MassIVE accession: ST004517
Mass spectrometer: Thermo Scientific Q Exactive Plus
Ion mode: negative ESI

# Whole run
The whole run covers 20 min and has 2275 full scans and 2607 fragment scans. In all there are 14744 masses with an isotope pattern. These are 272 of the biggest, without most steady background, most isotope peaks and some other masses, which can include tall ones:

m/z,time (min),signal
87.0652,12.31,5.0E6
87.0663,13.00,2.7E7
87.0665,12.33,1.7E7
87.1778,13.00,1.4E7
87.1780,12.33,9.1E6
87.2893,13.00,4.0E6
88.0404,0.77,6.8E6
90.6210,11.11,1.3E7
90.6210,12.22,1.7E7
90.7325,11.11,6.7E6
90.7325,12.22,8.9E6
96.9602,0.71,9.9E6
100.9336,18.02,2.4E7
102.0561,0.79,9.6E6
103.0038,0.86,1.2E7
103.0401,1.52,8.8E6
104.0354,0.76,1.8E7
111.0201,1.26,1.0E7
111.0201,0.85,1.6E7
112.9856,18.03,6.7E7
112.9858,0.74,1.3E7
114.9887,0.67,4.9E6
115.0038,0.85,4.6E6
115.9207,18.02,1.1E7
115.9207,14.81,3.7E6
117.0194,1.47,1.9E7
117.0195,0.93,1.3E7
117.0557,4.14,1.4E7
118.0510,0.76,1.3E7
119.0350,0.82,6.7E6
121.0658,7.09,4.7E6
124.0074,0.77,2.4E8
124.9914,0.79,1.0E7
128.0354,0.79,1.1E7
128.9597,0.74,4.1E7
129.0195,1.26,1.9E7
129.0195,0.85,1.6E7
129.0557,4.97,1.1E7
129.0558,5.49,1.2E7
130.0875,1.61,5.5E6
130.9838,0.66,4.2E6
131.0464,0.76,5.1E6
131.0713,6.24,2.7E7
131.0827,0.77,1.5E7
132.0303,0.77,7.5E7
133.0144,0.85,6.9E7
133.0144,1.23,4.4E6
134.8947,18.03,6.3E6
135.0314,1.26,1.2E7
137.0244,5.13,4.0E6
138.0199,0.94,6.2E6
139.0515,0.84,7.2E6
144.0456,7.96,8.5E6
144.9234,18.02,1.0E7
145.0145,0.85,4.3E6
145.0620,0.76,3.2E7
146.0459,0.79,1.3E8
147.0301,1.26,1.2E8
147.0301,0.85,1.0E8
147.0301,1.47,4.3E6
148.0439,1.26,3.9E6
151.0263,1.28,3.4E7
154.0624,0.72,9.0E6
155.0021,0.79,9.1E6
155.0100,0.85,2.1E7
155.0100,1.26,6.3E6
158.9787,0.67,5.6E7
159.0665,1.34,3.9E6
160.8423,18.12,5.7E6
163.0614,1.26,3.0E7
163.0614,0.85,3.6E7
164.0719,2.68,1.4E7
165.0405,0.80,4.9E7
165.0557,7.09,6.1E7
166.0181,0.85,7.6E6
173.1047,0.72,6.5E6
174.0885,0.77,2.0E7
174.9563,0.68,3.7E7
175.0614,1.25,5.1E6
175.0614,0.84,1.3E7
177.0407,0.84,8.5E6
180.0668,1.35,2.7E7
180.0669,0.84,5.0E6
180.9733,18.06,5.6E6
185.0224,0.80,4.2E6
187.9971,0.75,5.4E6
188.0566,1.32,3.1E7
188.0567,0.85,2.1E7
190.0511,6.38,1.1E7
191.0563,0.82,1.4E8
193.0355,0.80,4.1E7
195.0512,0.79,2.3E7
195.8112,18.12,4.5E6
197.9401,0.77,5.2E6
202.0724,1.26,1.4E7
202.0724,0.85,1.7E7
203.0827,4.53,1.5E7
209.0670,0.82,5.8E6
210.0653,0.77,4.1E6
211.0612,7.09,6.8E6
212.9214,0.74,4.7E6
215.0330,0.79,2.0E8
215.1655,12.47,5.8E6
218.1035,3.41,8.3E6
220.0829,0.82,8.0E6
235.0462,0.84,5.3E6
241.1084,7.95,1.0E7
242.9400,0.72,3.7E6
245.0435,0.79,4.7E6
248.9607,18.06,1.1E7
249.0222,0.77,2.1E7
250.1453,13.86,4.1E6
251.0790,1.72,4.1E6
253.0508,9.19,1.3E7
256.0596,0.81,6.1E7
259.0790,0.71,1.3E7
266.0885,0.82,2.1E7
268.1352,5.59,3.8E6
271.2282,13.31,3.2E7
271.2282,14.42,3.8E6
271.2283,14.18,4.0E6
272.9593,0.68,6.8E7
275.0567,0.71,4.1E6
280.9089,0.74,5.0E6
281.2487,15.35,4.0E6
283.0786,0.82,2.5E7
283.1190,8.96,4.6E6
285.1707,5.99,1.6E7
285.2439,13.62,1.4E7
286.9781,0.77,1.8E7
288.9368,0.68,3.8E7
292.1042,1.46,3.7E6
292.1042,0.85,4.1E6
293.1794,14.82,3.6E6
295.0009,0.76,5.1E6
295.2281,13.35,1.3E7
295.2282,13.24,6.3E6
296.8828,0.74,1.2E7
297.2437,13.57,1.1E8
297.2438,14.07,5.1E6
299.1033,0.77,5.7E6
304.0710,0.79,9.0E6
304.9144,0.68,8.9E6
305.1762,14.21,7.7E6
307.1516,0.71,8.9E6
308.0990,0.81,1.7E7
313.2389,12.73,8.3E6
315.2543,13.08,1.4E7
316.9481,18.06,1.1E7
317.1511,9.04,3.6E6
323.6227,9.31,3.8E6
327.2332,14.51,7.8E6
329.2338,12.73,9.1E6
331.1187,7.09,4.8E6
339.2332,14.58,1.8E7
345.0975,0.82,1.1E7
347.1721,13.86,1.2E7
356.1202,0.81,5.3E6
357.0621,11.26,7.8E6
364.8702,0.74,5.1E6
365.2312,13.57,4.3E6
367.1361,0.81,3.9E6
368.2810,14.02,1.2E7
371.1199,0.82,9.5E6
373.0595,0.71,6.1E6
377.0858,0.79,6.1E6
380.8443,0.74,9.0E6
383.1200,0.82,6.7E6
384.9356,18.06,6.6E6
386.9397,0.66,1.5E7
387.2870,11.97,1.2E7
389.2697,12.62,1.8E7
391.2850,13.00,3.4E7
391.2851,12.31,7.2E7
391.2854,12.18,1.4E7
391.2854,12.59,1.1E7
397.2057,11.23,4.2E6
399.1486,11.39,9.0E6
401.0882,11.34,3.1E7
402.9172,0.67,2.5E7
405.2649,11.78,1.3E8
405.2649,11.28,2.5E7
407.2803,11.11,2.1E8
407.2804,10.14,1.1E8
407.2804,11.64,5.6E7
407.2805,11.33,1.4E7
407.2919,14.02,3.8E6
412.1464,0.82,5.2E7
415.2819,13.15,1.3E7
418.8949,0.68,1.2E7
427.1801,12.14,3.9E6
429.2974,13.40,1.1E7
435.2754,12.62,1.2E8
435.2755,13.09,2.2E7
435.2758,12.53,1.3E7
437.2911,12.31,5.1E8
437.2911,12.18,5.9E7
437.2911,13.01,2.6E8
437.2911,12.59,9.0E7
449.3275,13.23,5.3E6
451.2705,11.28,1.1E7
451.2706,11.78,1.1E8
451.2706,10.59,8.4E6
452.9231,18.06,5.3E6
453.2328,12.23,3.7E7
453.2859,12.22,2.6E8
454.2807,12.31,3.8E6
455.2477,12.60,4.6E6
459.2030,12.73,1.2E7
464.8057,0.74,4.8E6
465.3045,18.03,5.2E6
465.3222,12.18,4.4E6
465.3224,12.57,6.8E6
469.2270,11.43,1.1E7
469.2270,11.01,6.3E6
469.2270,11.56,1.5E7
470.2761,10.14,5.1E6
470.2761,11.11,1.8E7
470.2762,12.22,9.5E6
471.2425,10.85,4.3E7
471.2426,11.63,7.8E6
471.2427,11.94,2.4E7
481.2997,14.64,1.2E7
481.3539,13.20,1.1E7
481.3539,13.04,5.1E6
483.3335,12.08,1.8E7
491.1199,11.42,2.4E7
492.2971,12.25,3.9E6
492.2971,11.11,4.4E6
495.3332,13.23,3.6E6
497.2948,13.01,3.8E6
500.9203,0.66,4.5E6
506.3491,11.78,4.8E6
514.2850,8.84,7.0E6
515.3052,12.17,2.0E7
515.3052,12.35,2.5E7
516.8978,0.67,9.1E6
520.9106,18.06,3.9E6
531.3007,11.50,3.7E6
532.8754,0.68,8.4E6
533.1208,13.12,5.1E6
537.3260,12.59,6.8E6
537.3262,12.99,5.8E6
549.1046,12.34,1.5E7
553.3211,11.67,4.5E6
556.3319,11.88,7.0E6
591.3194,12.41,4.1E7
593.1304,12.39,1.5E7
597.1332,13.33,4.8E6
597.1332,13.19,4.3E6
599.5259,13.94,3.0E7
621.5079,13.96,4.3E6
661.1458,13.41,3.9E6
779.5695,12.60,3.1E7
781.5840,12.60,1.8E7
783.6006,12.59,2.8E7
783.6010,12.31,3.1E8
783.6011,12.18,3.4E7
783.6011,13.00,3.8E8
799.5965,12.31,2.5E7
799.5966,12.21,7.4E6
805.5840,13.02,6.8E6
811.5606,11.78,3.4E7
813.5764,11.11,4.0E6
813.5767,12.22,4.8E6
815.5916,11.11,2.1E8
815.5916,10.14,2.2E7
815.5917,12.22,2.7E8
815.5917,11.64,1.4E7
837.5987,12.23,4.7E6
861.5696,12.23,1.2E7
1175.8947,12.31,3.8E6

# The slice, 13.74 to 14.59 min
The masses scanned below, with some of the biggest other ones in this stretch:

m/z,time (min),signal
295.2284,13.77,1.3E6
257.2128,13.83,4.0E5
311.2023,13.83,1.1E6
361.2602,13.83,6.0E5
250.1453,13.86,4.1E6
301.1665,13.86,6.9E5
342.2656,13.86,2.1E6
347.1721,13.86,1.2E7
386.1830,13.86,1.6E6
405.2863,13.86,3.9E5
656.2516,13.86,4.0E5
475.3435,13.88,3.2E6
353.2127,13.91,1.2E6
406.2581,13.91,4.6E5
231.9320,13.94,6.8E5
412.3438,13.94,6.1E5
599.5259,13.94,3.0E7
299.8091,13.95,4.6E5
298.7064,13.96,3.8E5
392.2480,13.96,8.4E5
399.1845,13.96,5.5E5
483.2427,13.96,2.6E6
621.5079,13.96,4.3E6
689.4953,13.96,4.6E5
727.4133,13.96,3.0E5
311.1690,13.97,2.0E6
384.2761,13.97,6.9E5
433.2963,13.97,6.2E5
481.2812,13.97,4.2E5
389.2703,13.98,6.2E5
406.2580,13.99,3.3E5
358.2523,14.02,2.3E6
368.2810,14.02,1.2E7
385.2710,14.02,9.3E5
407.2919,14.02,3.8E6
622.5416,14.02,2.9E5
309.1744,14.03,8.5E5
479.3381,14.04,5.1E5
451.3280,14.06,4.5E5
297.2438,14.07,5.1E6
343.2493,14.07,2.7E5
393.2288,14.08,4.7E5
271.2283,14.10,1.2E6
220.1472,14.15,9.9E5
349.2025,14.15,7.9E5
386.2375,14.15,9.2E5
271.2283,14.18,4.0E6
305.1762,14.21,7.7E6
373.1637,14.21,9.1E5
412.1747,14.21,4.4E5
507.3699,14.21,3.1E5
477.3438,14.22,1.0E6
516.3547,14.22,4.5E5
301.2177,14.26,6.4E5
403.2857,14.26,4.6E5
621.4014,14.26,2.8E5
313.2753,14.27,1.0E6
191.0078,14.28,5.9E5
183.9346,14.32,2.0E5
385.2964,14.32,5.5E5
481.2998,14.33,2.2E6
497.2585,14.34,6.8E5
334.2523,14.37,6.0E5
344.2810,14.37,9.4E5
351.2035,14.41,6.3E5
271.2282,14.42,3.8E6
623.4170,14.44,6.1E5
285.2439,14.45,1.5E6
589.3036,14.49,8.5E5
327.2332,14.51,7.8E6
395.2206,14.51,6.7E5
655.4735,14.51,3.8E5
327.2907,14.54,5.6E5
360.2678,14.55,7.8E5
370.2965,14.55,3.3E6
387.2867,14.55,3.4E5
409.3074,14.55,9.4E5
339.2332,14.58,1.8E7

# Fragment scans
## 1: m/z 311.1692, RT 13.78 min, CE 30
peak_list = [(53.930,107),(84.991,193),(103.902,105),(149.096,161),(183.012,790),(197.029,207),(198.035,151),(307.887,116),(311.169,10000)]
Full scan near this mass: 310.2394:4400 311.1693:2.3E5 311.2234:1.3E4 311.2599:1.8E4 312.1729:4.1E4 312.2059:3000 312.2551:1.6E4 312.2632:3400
Ion formula probably C17H27O3S-.
Possible structures for C17H28O3S [M-H]- (probability): 28% C11-LAS, CCCCCCC(CCCC)c1ccc(S(=O)(=O)O)cc1; 13% 4-undecan-3-ylbenzenesulfonic acid, CCCCCCCCC(CC)c1ccc(S(=O)(=O)O)cc1; 8% 4-undecylbenzenesulfonic acid, CCCCCCCCCCCc1ccc(S(=O)(=O)O)cc1; 51% something else
Fragment ions: 311.169 = C17H27O3S- precursor; 198.035 = C9H10O3S-•; 197.029 = C9H9O3S-; 183.012 = C8H7O3S-; 149.096 = C10H13O-

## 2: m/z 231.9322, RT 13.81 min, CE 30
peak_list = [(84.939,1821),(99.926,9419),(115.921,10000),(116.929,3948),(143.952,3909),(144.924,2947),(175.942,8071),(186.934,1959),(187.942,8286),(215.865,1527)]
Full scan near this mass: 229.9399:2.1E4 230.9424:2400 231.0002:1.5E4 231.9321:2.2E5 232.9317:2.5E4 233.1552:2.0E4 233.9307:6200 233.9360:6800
Likely inorganic or metal-containing ion.

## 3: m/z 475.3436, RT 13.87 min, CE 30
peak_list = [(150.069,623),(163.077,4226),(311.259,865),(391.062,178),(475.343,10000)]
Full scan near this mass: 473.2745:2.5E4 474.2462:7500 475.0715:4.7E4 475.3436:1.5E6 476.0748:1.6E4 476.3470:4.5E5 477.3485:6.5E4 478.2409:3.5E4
Composition C29H47O5-; not identified further. Likely class: Prenol lipids.
Fragment ions: 475.343 = C29H47O5- precursor; 311.259 = C19H35O3-; 163.077 = C10H11O2-; 150.069 = C9H10O2-•

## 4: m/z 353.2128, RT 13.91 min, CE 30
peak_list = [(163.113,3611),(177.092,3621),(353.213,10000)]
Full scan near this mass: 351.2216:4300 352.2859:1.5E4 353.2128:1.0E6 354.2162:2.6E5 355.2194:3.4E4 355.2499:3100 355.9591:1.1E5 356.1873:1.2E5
C23H29O3-; most likely C23H30O3 as [M-H]-. No structure assigned. Likely class: Benzene and substituted derivatives.
Possible structures for C23H30O3 [M-H]- (probability): 10% Cc1cc(Cc2cc(C)cc(C(C)(C)C=O)c2O)c(O)c(C(C)(C)C)c1 (in silico); 9% Cc1cc(C(C)(C)C)cc(Cc2cc(C(C)(C)C)cc(C=O)c2O)c1O; 4% Cc1cc(Cc2cc(C=O)cc(C(C)(C)C)c2O)c(O)c(C(C)(C)C)c1 (in silico); 3% bis(3-tert-butyl-2-hydroxy-5-methylphenyl)methanone, Cc1cc(C(=O)c2cc(C)cc(C(C)(C)C)c2O)c(O)c(C(C)(C)C)c1; 74% something else
Fragment ions: 353.213 = C23H29O3- precursor; 177.092 = C11H13O2-; 163.113 = C11H15O-

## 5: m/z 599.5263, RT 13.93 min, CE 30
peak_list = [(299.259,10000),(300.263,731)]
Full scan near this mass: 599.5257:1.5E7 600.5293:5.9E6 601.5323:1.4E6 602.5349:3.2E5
Composition C36H71O6-; not identified further.
Fragment ions: 299.259 = C18H35O3-

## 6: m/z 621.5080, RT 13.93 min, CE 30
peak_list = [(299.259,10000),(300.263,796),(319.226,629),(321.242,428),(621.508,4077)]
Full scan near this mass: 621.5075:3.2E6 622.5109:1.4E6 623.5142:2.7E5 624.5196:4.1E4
Composition C36H70NaO6-; not identified further. Another ion of the same compound would help confirm this.
Fragment ions: 621.508 = C36H70NaO6- precursor; 321.242 = C18H34NaO3-; 319.226 = C18H32NaO3-; 299.259 = C18H35O3-

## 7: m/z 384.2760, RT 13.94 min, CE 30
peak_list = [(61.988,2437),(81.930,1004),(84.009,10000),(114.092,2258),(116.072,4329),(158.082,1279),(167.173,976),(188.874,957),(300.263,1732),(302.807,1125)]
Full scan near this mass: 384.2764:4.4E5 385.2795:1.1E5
Composition C21H38NO5-; not identified further.
Fragment ions: 158.082 = C7H12NO3-; 116.072 = C5H10NO2-; 114.092 = C6H12NO-; 84.009 = C3H2NO2-

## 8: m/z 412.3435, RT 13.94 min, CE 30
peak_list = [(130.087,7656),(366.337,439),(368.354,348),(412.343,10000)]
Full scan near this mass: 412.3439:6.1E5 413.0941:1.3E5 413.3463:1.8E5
Composition C24H46NO4-; not identified further.
Fragment ions: 412.343 = C24H46NO4- precursor; 366.337 = C23H44NO2-; 130.087 = C6H12NO2-

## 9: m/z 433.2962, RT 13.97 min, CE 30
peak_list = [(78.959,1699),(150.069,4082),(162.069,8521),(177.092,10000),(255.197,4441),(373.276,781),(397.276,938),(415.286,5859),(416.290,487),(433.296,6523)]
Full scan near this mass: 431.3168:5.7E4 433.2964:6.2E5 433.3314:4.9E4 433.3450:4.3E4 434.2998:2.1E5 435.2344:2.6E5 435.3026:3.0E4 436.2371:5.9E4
Composition C26H41O5-; not identified further.
Fragment ions: 433.296 = C26H41O5- precursor; 415.286 = C26H39O4-; 397.276 = C26H37O3-; 373.276 = C24H37O3-; 255.197 = C15H27O3-; 177.092 = C11H13O2-; 162.069 = C10H10O2-•; 150.069 = C9H10O2-•

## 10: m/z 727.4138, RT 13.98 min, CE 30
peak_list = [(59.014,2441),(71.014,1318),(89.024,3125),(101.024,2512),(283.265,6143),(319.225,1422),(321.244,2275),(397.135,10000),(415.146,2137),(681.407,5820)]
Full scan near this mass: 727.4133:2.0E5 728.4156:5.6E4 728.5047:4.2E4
Composition C34H63O16-; not identified further.
Fragment ions: 681.407 = C33H61O14-; 415.146 = C15H27O13-; 397.135 = C15H25O12-; 321.244 = C20H33O3-; 101.024 = C4H5O3-; 89.024 = C3H5O3-; 71.014 = C3H3O2-; 59.014 = C2H3O2-

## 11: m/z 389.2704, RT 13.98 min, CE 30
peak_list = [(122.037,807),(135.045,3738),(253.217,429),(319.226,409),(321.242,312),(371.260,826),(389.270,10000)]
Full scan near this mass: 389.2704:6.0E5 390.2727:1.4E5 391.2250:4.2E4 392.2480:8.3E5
C24H37O4-; most likely C24H38O4 as [M-H]-. No structure assigned.
Possible structures for C24H38O4 [M-H]- (probability): 19% Cc1cc(O)cc2c1OC(C)(CCCC(C)CCCC(C)CCC(=O)O)CC2 (in silico); 81% something else
Fragment ions: 389.270 = C24H37O4- precursor; 371.260 = C24H35O3-; 253.217 = C16H29O2-; 135.045 = C8H7O2-; 122.037 = C7H6O2-•

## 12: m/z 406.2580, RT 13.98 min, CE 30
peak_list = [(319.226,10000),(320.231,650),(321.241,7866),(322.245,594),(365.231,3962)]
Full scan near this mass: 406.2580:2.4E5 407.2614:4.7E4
Composition C21H37NNaO5-; not identified further. Another ion of the same compound would help confirm this.
Fragment ions: 365.231 = C19H34NaO5-; 321.241 = C18H34NaO3-; 319.226 = C18H32NaO3-

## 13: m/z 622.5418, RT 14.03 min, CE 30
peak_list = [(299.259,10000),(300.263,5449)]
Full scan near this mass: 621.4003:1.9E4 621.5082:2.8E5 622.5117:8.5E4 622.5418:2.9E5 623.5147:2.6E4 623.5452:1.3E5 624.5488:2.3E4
Likely the lipid Cer 36:2;O2 (C36H69NO3, [M+CH3COO]-).
Fragment ions: 299.259 = C18H35O3-

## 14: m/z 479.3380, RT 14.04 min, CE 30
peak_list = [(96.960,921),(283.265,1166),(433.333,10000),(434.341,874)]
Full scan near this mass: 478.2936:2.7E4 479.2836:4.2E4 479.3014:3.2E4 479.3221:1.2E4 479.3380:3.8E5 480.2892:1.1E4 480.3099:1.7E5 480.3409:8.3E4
Composition C28H47O6-; not identified further.
Fragment ions: 433.333 = C27H45O4-

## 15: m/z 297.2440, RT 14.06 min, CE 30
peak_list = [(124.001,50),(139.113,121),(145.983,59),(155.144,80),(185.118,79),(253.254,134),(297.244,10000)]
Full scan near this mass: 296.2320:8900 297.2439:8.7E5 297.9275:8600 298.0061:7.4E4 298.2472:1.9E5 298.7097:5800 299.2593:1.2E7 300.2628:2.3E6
Composition C18H33O3-; not identified further.
Fragment ions: 297.244 = C18H33O3- precursor; 253.254 = C17H33O-; 185.118 = C10H17O3-; 155.144 = C10H19O-; 139.113 = C9H15O-

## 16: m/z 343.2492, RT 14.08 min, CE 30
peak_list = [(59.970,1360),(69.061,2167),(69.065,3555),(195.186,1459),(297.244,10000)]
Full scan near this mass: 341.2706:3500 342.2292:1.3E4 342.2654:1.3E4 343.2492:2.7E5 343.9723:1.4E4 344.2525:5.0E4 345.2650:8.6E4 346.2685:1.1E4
Composition C19H35O5-; not identified further.
Fragment ions: 297.244 = C18H33O3-

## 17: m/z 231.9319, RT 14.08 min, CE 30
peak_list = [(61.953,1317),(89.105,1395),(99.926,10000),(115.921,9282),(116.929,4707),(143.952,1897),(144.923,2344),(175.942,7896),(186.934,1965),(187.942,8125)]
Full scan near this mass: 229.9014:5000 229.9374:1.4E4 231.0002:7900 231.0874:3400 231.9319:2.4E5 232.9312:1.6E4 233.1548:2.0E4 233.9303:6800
Likely inorganic or metal-containing ion.

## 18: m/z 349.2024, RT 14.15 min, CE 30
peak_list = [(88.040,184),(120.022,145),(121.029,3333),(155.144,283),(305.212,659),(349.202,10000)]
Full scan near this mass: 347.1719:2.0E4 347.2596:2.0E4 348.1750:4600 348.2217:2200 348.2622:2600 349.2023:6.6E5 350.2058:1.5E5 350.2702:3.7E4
C20H29O5-; most likely C20H30O5 as [M-H]-. No structure assigned.
Possible structures for C20H30O5 [M-H]- (probability): 14% CCCCCCCCCCOCCOC(=O)c1ccc(C(=O)O)cc1 (in silico); 86% something else
Fragment ions: 349.202 = C20H29O5- precursor; 305.212 = C19H29O3-; 155.144 = C10H19O-; 121.029 = C7H5O2-

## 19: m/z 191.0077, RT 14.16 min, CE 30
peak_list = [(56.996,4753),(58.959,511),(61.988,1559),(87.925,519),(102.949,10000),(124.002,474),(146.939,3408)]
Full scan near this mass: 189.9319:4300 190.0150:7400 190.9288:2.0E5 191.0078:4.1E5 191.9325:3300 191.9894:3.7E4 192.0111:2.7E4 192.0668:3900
Ion formula probably C6H4N2NaO4-. Another ion of the same compound would help confirm this. Some main peaks are unassigned, so the spectrum may be mixed.

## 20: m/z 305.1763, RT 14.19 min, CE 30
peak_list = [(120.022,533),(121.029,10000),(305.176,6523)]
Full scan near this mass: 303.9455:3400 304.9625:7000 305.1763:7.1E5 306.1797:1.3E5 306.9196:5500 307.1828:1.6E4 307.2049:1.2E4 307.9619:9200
C18H25O4-; most likely C18H26O4 as [M-H]-. No structure assigned. Likely class: Benzene and substituted derivatives.
Possible structures for C18H26O4 [M-H]- (probability): 10% 4-(8-methylnonoxycarbonyl)benzoic acid, CC(C)CCCCCCCOC(=O)c1ccc(C(=O)O)cc1; 5% 4-(2-propylheptoxycarbonyl)benzoic acid, CCCCCC(CCC)COC(=O)c1ccc(C(=O)O)cc1; 85% something else
Fragment ions: 305.176 = C18H25O4- precursor; 121.029 = C7H5O2-

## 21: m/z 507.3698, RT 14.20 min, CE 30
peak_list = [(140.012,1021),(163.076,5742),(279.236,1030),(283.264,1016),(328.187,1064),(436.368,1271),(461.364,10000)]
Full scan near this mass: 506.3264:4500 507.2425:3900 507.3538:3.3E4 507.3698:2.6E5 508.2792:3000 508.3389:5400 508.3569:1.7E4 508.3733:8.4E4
Composition C30H51O6-; not identified further.
Fragment ions: 461.364 = C29H49O4-; 283.264 = C18H35O2-; 163.076 = C10H11O2-; 140.012 = C6H4O4-•

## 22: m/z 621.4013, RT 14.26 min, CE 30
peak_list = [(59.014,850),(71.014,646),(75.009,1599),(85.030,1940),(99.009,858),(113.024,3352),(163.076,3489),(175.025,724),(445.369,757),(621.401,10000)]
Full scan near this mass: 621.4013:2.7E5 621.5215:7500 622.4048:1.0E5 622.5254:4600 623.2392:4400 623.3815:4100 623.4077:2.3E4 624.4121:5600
Composition C35H57O9-; not identified further.
Fragment ions: 621.401 = C35H57O9- precursor; 445.369 = C29H49O3-; 175.025 = C6H7O6-; 163.076 = C10H11O2-; 113.024 = C5H5O3-; 99.009 = C4H3O3-; 85.030 = C4H5O2-; 75.009 = C2H3O3-; 71.014 = C3H3O2-; 59.014 = C2H3O2-

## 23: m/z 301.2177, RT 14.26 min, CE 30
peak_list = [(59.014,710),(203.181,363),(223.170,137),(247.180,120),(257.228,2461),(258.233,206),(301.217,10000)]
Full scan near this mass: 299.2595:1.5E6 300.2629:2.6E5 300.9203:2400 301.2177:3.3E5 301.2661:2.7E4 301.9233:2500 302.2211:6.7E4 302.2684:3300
[M-H]- of FA 20:5, C20H30O2.
Fragment ions: 301.217 = C20H29O2- precursor; 257.228 = C19H29-; 223.170 = C14H23O2-; 203.181 = C15H23-; 59.014 = C2H3O2-

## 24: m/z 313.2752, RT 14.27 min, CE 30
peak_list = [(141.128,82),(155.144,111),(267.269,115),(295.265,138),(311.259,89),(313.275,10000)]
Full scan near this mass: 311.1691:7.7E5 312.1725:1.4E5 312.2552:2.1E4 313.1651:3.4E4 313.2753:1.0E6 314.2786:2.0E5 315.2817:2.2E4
Composition C19H37O3-; not identified further.
Fragment ions: 313.275 = C19H37O3- precursor; 295.265 = C19H35O2-; 267.269 = C18H35O-; 155.144 = C10H19O-; 141.128 = C9H17O-

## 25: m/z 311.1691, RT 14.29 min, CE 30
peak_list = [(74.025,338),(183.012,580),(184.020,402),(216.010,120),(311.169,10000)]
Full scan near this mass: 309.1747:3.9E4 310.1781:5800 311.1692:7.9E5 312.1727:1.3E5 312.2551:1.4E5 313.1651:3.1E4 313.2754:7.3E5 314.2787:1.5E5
C17H27O3S-; most likely C17H28O3S as [M-H]-. No structure assigned.
Possible structures for C17H28O3S [M-H]- (probability): 27% 4-undecan-3-ylbenzenesulfonic acid, CCCCCCCCC(CC)c1ccc(S(=O)(=O)O)cc1; 9% 4-undecylbenzenesulfonic acid, CCCCCCCCCCCc1ccc(S(=O)(=O)O)cc1; 9% 4-undecan-2-ylbenzenesulfonic acid, CCCCCCCCCC(C)c1ccc(S(=O)(=O)O)cc1; 4% C11-LAS, CCCCCCC(CCCC)c1ccc(S(=O)(=O)O)cc1; 51% something else
Fragment ions: 311.169 = C17H27O3S- precursor; 184.020 = C8H8O3S-•; 183.012 = C8H7O3S-

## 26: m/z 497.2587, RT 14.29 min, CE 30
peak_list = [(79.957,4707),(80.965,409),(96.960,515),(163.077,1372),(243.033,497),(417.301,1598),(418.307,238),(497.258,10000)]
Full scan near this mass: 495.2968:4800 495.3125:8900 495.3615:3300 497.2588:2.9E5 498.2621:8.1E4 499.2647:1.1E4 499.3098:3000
C26H41O7S-; most likely C26H42O7S as [M-H]-. No structure assigned.
Possible structures for C26H42O7S [M-H]- (probability): 21% Cc1c(C)c2c(c(C)c1OS(=O)(=O)O)CCC(C)(CCCC(C)CCCC(C)CCC(=O)O)O2 (in silico); 79% something else
Fragment ions: 497.258 = C26H41O7S- precursor; 417.301 = C26H41O4-; 243.033 = C10H11O5S-; 163.077 = C10H11O2-; 96.960 = HO4S-; 80.965 = HO3S-

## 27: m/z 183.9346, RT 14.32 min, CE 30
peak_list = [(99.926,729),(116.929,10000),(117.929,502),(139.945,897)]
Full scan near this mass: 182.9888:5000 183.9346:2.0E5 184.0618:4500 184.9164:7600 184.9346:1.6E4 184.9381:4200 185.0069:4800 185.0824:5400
Likely inorganic or metal-containing ion.

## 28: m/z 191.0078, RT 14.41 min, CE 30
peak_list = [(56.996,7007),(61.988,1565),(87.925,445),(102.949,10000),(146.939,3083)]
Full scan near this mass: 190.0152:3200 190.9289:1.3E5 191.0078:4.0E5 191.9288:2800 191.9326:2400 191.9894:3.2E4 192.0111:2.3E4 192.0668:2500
Ion formula probably C6H4N2NaO4-. Another ion of the same compound would help confirm this. Some main peaks are unassigned, so the spectrum may be mixed.

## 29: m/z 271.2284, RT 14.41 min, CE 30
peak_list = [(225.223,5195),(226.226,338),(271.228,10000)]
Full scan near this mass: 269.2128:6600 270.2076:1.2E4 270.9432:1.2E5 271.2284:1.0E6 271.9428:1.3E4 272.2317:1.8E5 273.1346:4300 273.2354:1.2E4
Composition C16H31O3-; not identified further. Likely class: Fatty Acyls.
Fragment ions: 271.228 = C16H31O3- precursor; 225.223 = C15H29O-

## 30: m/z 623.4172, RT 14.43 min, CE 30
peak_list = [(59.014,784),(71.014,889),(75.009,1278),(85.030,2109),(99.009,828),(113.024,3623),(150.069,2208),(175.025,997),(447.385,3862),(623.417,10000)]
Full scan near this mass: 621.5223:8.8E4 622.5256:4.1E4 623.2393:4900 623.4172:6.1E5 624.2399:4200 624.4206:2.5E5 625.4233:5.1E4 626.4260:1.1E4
Composition C35H59O9-; not identified further.
Fragment ions: 623.417 = C35H59O9- precursor; 447.385 = C29H51O3-; 175.025 = C6H7O6-; 150.069 = C9H10O2-•; 113.024 = C5H5O3-; 99.009 = C4H3O3-; 85.030 = C4H5O2-; 75.009 = C2H3O3-; 71.014 = C3H3O2-; 59.014 = C2H3O2-

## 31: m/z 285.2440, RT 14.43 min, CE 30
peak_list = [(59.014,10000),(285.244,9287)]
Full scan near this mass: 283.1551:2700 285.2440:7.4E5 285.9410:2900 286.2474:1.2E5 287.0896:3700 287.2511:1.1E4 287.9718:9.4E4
Composition C17H33O3-; not identified further. Likely class: Fatty Acyls.
Fragment ions: 285.244 = C17H33O3- precursor; 59.014 = C2H3O2-

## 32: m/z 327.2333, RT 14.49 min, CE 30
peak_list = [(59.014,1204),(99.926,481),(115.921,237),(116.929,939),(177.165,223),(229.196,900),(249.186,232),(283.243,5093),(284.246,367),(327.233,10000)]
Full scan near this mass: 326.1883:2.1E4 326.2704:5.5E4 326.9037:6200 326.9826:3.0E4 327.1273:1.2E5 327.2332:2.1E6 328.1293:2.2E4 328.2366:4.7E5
Composition C22H31O2-; not identified further.
Fragment ions: 327.233 = C22H31O2- precursor; 283.243 = C21H31-; 249.186 = C16H25O2-; 229.196 = C17H25-; 177.165 = C13H21-; 59.014 = C2H3O2-

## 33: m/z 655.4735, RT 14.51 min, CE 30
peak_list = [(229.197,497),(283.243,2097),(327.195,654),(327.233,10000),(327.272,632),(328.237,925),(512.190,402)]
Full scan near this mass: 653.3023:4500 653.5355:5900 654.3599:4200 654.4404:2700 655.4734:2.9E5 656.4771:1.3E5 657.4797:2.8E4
Elutes with scan 32, and together they fit one molecule, C22H32O2, as [M-H]- there and [2M-H]- here. The ion is then C44H63O4-.
Fragment ions: 327.233 = C22H31O2-; 283.243 = C21H31-; 229.197 = C17H25-

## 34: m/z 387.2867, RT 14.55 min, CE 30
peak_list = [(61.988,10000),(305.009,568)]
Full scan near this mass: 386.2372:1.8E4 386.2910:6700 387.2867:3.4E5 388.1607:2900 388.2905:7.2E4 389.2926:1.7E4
Ranked ion formulas (unconfirmed): C20H39N2O5- 0.49.

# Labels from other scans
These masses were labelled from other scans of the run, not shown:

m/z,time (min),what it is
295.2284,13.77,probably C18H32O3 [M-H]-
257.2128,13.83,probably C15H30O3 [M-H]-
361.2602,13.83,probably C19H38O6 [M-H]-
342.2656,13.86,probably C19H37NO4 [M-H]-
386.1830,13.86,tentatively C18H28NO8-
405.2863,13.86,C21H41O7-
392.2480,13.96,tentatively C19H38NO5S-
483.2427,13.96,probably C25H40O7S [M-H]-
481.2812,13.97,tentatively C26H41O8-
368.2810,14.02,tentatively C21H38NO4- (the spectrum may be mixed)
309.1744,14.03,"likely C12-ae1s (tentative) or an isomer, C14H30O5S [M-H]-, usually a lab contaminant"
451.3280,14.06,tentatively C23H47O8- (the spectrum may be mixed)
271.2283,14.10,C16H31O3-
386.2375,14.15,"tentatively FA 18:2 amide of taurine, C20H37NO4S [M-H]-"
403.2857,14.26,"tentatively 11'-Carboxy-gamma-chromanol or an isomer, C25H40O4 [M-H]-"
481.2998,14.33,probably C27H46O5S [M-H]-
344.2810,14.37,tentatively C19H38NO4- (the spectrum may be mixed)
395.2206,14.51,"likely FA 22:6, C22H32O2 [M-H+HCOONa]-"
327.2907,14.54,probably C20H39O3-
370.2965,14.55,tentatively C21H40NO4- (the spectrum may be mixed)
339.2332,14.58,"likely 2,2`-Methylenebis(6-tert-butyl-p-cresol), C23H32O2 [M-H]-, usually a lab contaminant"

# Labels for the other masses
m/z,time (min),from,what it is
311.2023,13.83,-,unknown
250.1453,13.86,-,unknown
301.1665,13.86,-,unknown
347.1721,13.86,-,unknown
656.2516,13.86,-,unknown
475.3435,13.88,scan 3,C29H47O5-
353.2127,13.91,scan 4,probably C23H30O3 [M-H]-
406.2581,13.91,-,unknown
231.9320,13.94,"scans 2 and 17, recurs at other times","probably an inorganic or metal-containing ion (perhaps background, or a peak's tail)"
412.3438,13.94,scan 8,C24H46NO4-
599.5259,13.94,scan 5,C36H71O6-
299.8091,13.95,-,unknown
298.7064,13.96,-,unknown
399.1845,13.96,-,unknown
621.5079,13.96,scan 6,probably C36H70NaO6-
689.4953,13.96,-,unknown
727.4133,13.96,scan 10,C34H63O16-
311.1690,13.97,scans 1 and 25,probably C17H28O3S [M-H]-
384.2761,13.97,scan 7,C21H38NO5-
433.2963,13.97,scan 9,C26H41O5-
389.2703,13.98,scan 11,probably C24H38O4 [M-H]-
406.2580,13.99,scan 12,probably C21H37NNaO5-
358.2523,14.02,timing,probably [M+Cl]- of the molecule that gives 368.2810 (tentatively C20H37NO2)
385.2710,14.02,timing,probably [M+NO3]- of the molecule that gives 368.2810 (tentatively C20H37NO2)
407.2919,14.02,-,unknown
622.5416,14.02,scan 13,"likely Cer 36:2;O2, C36H69NO3 [M+CH3COO]-"
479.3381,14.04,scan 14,C28H47O6-
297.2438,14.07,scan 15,C18H33O3-
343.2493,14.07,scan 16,C19H35O5-
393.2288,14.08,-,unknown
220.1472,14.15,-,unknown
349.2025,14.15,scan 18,probably C20H30O5 [M-H]-
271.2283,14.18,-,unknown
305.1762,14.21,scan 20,probably C18H26O4 [M-H]-
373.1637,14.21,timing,probably [M-H+HCOONa]- of the molecule that gives 305.1762 (C18H26O4)
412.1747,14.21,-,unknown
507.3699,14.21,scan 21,C30H51O6-
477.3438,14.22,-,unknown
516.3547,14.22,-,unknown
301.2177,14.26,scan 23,"FA 20:5, C20H30O2 [M-H]-"
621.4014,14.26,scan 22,C35H57O9-
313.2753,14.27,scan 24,C19H37O3-
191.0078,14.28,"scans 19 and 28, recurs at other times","tentatively C6H4N2NaO4- (the spectrum may be mixed) (perhaps background, or a peak's tail)"
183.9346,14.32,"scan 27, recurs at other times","probably an inorganic or metal-containing ion (perhaps background, or a peak's tail)"
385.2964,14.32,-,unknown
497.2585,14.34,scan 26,probably C26H42O7S [M-H]-
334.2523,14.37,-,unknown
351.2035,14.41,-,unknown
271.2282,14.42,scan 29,C16H31O3-
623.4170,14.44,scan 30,C35H59O9-
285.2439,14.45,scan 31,C17H33O3-
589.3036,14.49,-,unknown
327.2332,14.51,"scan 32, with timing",probably [M-H]- of the molecule that gives 395.2206 (likely FA 22:6)
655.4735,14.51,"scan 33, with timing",probably [2M-H]- of the molecule that gives 395.2206 (likely FA 22:6)
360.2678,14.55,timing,probably [M+Cl]- of the molecule that gives 370.2965 (tentatively C20H39NO2)
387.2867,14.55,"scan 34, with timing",probably [M+NO3]- of the molecule that gives 370.2965 (tentatively C20H39NO2)
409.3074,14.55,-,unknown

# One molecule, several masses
- At 14.02 min, 3 masses probably come from one molecule, C20H37NO2: 368.2810 [M+HCOO]-, 358.2523 [M+Cl]- and 385.2710 [M+NO3]-.
- At 14.21 min, 2 masses probably come from one molecule, C18H26O4: 305.1762 [M-H]- and 373.1637 [M-H+HCOONa]-.
- At 14.51 min, 3 masses probably come from one molecule, likely FA 22:6 (C22H32O2): 395.2206 [M-H+HCOONa]-, 327.2332 [M-H]- and 655.4735 [2M-H]-.
- At 14.55 min, 3 masses probably come from one molecule, C20H39NO2: 370.2965 [M+HCOO]-, 360.2678 [M+Cl]- and 387.2867 [M+NO3]-.